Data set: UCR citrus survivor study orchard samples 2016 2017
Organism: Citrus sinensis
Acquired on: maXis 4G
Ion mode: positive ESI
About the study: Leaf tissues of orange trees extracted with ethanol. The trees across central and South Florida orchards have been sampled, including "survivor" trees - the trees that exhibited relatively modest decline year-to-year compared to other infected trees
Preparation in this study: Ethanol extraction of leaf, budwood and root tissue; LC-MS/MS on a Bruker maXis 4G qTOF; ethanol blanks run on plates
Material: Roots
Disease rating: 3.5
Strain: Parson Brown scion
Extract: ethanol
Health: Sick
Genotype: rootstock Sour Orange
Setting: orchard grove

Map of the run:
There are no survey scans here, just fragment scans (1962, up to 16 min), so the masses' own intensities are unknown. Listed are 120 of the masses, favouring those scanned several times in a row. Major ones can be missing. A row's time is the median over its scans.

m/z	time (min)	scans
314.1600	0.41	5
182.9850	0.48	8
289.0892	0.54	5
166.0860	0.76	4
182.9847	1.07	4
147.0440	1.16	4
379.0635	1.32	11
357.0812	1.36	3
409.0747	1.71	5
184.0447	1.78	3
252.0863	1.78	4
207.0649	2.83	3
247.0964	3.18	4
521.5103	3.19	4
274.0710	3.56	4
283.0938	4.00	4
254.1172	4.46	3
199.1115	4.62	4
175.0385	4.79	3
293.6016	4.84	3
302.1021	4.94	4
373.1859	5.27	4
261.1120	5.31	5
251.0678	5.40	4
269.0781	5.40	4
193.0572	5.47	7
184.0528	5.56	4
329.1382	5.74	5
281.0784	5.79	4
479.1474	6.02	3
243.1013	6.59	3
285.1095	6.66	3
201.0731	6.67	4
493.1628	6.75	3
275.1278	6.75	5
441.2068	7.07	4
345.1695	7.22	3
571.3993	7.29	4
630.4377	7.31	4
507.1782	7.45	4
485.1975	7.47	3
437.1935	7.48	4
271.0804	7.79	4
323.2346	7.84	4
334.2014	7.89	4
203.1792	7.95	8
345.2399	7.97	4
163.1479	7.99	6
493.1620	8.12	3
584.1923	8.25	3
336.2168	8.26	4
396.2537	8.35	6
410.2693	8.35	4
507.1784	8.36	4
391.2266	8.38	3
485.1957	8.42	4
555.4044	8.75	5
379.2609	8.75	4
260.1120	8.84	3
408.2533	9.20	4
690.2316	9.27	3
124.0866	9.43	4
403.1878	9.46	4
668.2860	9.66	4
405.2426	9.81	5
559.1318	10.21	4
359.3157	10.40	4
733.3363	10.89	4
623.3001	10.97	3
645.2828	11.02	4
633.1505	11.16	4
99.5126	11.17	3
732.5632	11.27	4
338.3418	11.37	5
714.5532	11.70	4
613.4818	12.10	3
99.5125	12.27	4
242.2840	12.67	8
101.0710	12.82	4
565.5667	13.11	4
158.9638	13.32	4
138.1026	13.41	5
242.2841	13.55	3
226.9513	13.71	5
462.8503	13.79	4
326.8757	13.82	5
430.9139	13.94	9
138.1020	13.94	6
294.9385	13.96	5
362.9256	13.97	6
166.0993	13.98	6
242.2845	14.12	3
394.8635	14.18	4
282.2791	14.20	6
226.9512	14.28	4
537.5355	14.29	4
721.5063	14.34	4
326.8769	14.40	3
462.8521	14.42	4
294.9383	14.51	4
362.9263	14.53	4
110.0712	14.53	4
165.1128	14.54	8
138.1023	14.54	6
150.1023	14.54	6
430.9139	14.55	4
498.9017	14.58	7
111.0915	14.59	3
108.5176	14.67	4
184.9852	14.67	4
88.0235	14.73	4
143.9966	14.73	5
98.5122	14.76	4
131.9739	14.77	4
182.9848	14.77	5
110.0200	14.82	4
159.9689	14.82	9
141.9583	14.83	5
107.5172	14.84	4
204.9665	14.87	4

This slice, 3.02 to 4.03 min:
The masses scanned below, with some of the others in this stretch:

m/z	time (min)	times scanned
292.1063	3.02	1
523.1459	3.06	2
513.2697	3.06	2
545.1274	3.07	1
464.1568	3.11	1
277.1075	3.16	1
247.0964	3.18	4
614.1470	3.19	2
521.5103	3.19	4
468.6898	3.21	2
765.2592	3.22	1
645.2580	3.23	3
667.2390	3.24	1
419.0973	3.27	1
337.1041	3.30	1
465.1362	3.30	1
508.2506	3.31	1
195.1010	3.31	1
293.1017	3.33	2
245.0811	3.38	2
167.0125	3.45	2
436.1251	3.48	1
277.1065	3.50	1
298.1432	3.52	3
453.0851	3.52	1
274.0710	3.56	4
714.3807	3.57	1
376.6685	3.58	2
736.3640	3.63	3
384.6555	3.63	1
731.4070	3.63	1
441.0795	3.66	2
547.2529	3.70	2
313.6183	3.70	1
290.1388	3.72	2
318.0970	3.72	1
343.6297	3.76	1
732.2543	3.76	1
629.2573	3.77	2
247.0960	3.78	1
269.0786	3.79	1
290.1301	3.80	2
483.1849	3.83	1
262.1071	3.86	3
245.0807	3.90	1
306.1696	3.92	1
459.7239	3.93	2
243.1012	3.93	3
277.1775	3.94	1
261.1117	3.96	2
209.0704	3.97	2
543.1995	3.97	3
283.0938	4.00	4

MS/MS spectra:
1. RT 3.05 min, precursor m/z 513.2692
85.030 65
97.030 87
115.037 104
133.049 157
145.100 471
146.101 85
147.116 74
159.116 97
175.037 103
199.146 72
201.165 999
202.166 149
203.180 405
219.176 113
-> Ion formula probably C26H41O10+.
Assigned peaks: 203.180: C15H23+ | 201.165: C15H21+ | 159.116: C12H15+ | 147.116: C11H15+ | 145.100: C11H13+ | 133.049: C5H9O4+ | 115.037: C5H7O3+

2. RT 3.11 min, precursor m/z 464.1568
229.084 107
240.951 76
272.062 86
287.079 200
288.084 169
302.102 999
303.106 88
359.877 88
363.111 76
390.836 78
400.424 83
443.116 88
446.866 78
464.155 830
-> Likely formula C22H25NO10 ([M+H]+, ion C22H26NO10+). Class: Quinolines and derivatives. A better scan would help confirm this.
Assigned peaks: 464.155: precursor | 302.102: C16H16NO5+ (C6H10O5 lost) | 272.062: C7H14NO10+ (C15H12 lost) | 229.084: C14H13O3+

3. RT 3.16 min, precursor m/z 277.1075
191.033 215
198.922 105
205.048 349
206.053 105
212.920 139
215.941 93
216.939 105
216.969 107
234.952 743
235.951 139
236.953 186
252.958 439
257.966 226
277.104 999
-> Ion formula probably C15H17O5+. Some main peaks are unassigned, so the spectrum may be mixed.

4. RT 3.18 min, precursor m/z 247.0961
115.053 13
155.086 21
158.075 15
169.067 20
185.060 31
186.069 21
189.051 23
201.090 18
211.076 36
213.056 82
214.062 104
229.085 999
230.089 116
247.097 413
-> [M+H]+ of C14H14O4; best candidate, uncertain: Marmesin, CC(C)(O)C1Cc2cc3ccc(=O)oc3cc2O1. Class: Coumarins and derivatives.
Assigned peaks: 247.097: precursor | 229.085: C14H13O3+ (H2O lost) | 213.056: C13H9O3+
Ranked candidates for C14H14O4 [M+H]+: Marmesin, CC(C)(O)C1Cc2cc3ccc(=O)oc3cc2O1 65% | Aegelinol, CC1(C)Oc2cc3oc(=O)ccc3cc2CC1O 9% | CC(C)(O)C1COc2cc3oc(=O)ccc3cc21 3% | something else 23%

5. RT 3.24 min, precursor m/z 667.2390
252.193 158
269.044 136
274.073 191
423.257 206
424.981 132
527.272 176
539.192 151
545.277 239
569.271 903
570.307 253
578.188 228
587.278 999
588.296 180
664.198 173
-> Ion formula probably C30H44NaO13S+.
Assigned peaks: 587.278: C30H44NaO10+ (SO3 lost) | 569.271: C30H42NaO9+ (H2O4S lost) | 424.981: C14H10NaO12S+

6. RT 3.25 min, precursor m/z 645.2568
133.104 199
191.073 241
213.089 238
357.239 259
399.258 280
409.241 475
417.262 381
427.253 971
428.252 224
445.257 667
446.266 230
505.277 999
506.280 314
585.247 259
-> Likely formula C30H44O13S ([M+H]+, ion C30H45O13S+). A better scan would help confirm this.
Assigned peaks: 505.277: C28H41O8+ (C2H4O5S lost) | 445.257: C26H37O6+ | 213.089: C14H13O2+ | 191.073: C8H15O3S+ | 133.104: C7H17S+

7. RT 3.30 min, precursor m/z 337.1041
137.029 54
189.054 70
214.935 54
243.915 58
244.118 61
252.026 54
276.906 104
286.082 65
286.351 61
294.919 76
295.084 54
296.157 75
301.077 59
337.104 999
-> Ion formula probably C20H17O5+. A better scan would help confirm this.

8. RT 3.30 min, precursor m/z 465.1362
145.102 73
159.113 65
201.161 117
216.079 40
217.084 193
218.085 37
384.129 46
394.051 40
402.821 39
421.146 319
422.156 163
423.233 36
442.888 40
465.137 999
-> Ion formula probably C20H26NaO11+.
Assigned peaks: 465.137: precursor | 421.146: C19H26NaO9+ (CO2 lost) | 145.102: C11H13+

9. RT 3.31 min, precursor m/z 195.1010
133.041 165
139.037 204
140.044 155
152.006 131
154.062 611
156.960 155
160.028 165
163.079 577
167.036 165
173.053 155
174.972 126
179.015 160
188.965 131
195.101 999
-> Likely formula C11H14O3 ([M+H]+, ion C11H15O3+). Some main peaks are unassigned, so the spectrum may be mixed.

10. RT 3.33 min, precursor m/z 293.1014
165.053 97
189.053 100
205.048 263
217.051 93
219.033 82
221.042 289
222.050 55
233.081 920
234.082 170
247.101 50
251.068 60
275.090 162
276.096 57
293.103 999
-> Ion formula probably C15H17O6+. A better scan would help confirm this.
Assigned peaks: 293.103: precursor | 275.090: C15H15O5+ (H2O lost) | 233.081: C13H13O4+ (C2H4O2 lost) | 217.051: C12H9O4+ (C3H8O2 lost) | 205.048: C11H9O4+ (C4H8O2 lost) | 189.053: C11H9O3+ (C4H8O3 lost)

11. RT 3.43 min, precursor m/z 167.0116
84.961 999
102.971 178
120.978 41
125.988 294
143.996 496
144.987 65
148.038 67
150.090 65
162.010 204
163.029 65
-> Likely inorganic or metal-containing ion.

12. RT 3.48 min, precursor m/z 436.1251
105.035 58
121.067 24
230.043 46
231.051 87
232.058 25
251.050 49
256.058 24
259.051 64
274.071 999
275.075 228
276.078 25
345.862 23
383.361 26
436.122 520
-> Likely formula C20H21NO10 ([M+H]+, ion C20H22NO10+).
Assigned peaks: 436.122: precursor | 274.071: C14H12NO5+ (C6H10O5 lost) | 231.051: C9H11O7+ | 230.043: C12H8NO4+ | 105.035: C7H5O+

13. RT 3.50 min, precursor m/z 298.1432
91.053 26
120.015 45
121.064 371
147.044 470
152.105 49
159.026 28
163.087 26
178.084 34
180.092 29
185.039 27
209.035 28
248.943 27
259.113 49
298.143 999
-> Ion formula probably C18H20NO3+. A better scan would help confirm this.
Assigned peaks: 298.143: precursor | 147.044: C9H7O2+ (C9H13NO lost) | 121.064: C8H9O+ (C10H11NO2 lost)

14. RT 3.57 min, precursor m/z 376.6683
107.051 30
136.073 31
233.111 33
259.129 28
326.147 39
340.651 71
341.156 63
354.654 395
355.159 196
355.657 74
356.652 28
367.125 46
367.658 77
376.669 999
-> Likely inorganic or metal-containing ion. A better scan would help confirm this.

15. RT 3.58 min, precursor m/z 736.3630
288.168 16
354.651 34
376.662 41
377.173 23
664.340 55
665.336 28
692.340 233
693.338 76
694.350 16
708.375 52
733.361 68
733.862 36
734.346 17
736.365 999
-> Likely formula C35H51N7O9 ([M+Na]+, ion C35H51N7NaO9+).

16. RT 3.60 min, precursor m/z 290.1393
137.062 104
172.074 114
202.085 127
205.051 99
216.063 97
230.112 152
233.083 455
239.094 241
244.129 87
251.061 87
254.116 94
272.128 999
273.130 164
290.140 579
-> Likely formula C16H19NO4 ([M+H]+, ion C16H20NO4+).
Assigned peaks: 290.140: precursor | 272.128: C16H18NO3+ (H2O lost) | 254.116: C16H16NO2+ (2 H2O lost) | 205.051: C11H9O4+ (C5H11N lost) | 202.085: C12H12NO2+ (C4H8O2 lost)

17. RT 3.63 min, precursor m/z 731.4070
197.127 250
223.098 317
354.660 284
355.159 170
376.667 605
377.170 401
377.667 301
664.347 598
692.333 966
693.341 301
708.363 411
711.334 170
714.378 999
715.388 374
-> Comes out with scan 15, and together they fit one molecule, C35H51N7O9, as [M+Na]+ there and [M+NH4]+ here. The ion is then C35H55N8O9+.
Assigned peaks: 714.378: C35H52N7O9+ (NH3 lost) | 664.347: C34H46N7O7+ | 197.127: C10H17N2O2+
Ranked candidates for C35H51N7O9 [M+NH4]+: CC(C)C1NC(=O)C2CCCN2C(=O)C(C(C)C)NC(=O)C2CCCN2C(=O)C(C(C)O)NC(=O)CNC(=O)C(Cc2ccc(O)cc2)NC1=O (in silico) 10% | something else 90%

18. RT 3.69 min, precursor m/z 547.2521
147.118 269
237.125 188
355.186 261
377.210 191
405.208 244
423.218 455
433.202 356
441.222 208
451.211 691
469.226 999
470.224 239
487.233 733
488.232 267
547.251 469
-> Ion formula C29H39O10+; adduct and structure open.
Assigned peaks: 547.251: precursor | 487.233: C27H35O8+ (C2H4O2 lost) | 451.211: C27H31O6+ | 433.202: C27H29O5+ | 423.218: C26H31O5+ (C3H8O5 lost) | 377.210: C25H29O3+ (C4H10O7 lost) | 237.125: C17H17O+ | 147.118: C11H15+

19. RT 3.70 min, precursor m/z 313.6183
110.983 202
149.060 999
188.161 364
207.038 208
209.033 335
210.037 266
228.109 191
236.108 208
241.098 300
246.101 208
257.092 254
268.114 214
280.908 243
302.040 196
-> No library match. No confident formula.

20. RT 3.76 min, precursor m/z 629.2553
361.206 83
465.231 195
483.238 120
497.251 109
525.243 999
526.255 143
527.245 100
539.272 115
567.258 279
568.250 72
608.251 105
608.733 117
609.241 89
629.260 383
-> Likely formula C31H42O12 ([M+Na]+, ion C31H42NaO12+).
Assigned peaks: 629.260: precursor | 567.258: C30H40NaO9+ (CH2O3 lost)

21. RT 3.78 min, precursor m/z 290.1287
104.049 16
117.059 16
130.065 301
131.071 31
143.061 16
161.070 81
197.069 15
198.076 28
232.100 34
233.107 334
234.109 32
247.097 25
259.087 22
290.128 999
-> Likely formula C18H15N3O ([M+H]+, ion C18H16N3O+).
Assigned peaks: 290.128: precursor | 259.087: C17H11N2O+ (CH5N lost) | 233.107: C16H13N2+ (C2H3NO lost) | 197.069: C12H9N2O+ (C6H7N lost) | 161.070: C9H9N2O+ (C9H7N lost) | 143.061: C9H7N2+ (C9H9NO lost) | 130.065: C9H8N+ (C9H8N2O lost) | 104.049: C7H6N+ (C11H10N2O lost)

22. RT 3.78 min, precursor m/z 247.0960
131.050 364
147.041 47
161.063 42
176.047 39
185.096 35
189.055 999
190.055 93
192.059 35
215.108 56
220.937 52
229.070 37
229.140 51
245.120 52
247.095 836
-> Tentatively 7-methoxy-8-(3-oxobutyl)chromen-2-one, COc1ccc2ccc(=O)oc2c1CCC(C)=O or a related isomer (C14H14O4, [M+H]+). Class: Coumarins and derivatives.
Assigned peaks: 247.095: precursor | 189.055: C11H9O3+ (C3H6O lost) | 131.050: C9H7O+ (C5H8O3 lost)
Ranked candidates for C14H14O4 [M+H]+: 7-methoxy-8-(3-oxobutyl)chromen-2-one, COc1ccc2ccc(=O)oc2c1CCC(C)=O 42% | something else 58%

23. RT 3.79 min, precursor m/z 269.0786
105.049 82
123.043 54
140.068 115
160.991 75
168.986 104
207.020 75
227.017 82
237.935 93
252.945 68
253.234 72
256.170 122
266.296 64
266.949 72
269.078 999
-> Elutes with scan 22, and the two masses fit one molecule, C14H14O4, as [M+H]+ there and [M+Na]+ here. That would make the ion C14H14NaO4+.

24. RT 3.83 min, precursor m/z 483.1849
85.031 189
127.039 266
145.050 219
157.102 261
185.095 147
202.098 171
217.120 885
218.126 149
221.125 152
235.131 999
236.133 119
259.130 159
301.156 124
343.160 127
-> Likely formula C23H30O11 ([M+H]+, ion C23H31O11+).
Assigned peaks: 301.156: C22H21O+ | 259.130: C16H19O3+ | 235.131: C14H19O3+ | 217.120: C14H17O2+ | 185.095: C13H13O+ | 157.102: C12H13+ | 145.050: C6H9O4+ | 127.039: C6H7O3+

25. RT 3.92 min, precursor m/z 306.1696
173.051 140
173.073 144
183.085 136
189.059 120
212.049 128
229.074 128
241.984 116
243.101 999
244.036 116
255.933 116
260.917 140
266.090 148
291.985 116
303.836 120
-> Ion formula probably C17H24NO4+. Some main peaks are unassigned, so the spectrum may be mixed.

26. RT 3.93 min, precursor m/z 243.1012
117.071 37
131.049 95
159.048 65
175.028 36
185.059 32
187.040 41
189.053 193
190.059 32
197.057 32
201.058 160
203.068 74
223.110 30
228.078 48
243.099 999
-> Ion formula C15H15O3+; adduct and structure open.

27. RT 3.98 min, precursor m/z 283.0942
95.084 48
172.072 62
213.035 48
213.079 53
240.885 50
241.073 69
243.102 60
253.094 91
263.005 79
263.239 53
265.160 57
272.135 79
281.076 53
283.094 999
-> Ion formula C15H16NaO4+; adduct and structure open. This ion alone may not settle the call.

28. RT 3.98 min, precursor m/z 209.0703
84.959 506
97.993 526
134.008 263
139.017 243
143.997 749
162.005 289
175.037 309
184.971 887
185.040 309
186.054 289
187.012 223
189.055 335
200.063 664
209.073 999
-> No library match. No confident formula.

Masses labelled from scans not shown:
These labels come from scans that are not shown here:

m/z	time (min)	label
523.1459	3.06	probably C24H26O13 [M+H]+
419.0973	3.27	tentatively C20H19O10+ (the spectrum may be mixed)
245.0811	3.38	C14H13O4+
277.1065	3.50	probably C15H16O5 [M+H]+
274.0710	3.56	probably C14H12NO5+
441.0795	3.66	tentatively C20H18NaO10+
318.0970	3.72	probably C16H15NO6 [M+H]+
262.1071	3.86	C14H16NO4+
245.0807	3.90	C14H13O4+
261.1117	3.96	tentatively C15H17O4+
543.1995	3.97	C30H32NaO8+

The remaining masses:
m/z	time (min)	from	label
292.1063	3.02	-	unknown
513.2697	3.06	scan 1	tentatively C26H41O10+
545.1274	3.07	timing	probably [M+Na]+ of the molecule that gives 523.1459 (C24H26O13)
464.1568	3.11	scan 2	probably C22H25NO10 [M+H]+
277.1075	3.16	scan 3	tentatively C15H17O5+ (the spectrum may be mixed)
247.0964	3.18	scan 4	tentatively Marmesin, C14H14O4 [M+H]+
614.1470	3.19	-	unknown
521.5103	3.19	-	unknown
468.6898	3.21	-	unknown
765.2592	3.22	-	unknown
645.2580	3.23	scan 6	probably C30H44O13S [M+H]+
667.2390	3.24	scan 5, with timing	probably [M+Na]+ of the molecule that gives 645.2580 (C30H44O13S)
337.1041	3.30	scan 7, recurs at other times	tentatively C20H17O5+ (perhaps background, or a peak's tail)
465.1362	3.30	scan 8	tentatively C20H26NaO11+
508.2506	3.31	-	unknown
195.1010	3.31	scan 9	probably C11H14O3 [M+H]+ (the spectrum may be mixed)
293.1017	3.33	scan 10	tentatively C15H17O6+
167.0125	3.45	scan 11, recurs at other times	probably an inorganic or metal-containing ion (perhaps background, or a peak's tail)
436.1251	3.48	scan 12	probably C20H21NO10 [M+H]+
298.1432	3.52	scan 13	tentatively C18H20NO3+
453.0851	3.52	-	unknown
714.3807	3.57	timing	probably [M+H]+ of the molecule that gives 731.4070 (C35H51N7O9)
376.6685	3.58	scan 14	probably an inorganic or metal-containing ion
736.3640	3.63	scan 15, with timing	probably [M+Na]+ of the molecule that gives 731.4070 (C35H51N7O9)
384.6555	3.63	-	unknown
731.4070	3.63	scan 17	probably C35H51N7O9 [M+NH4]+
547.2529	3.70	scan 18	C29H39O10+
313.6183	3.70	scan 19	unknown
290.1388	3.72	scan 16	probably C16H19NO4 [M+H]+
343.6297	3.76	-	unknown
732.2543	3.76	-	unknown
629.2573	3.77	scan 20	probably C31H42O12 [M+Na]+
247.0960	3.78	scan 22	tentatively 7-methoxy-8-(3-oxobutyl)chromen-2-one or an isomer, C14H14O4 [M+H]+
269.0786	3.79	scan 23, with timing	probably [M+Na]+ of the molecule that gives 247.0960 (tentatively 7-methoxy-8-(3-oxobutyl)chromen-2-one or an isomer)
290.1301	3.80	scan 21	probably C18H15N3O [M+H]+
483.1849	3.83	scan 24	probably C23H30O11 [M+H]+
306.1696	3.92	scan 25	tentatively C17H24NO4+ (the spectrum may be mixed)
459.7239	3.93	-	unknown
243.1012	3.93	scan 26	probably C15H15O3+
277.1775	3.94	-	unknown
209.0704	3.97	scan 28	unknown
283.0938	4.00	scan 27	probably C15H16NaO4+

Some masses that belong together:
- At 3.06 min, 2 masses probably come from one molecule, C24H26O13: 523.1459 [M+H]+ and 545.1274 [M+Na]+.
- At 3.23 min, 2 masses probably come from one molecule, C30H44O13S: 645.2580 [M+H]+ and 667.2390 [M+Na]+.
- At 3.63 min, 3 masses probably come from one molecule, C35H51N7O9: 731.4070 [M+NH4]+, 714.3807 [M+H]+ and 736.3640 [M+Na]+.
- At 3.78 min, 2 masses probably come from one molecule, tentatively 7-methoxy-8-(3-oxobutyl)chromen-2-one or an isomer (C14H14O4): 247.0960 [M+H]+ and 269.0786 [M+Na]+.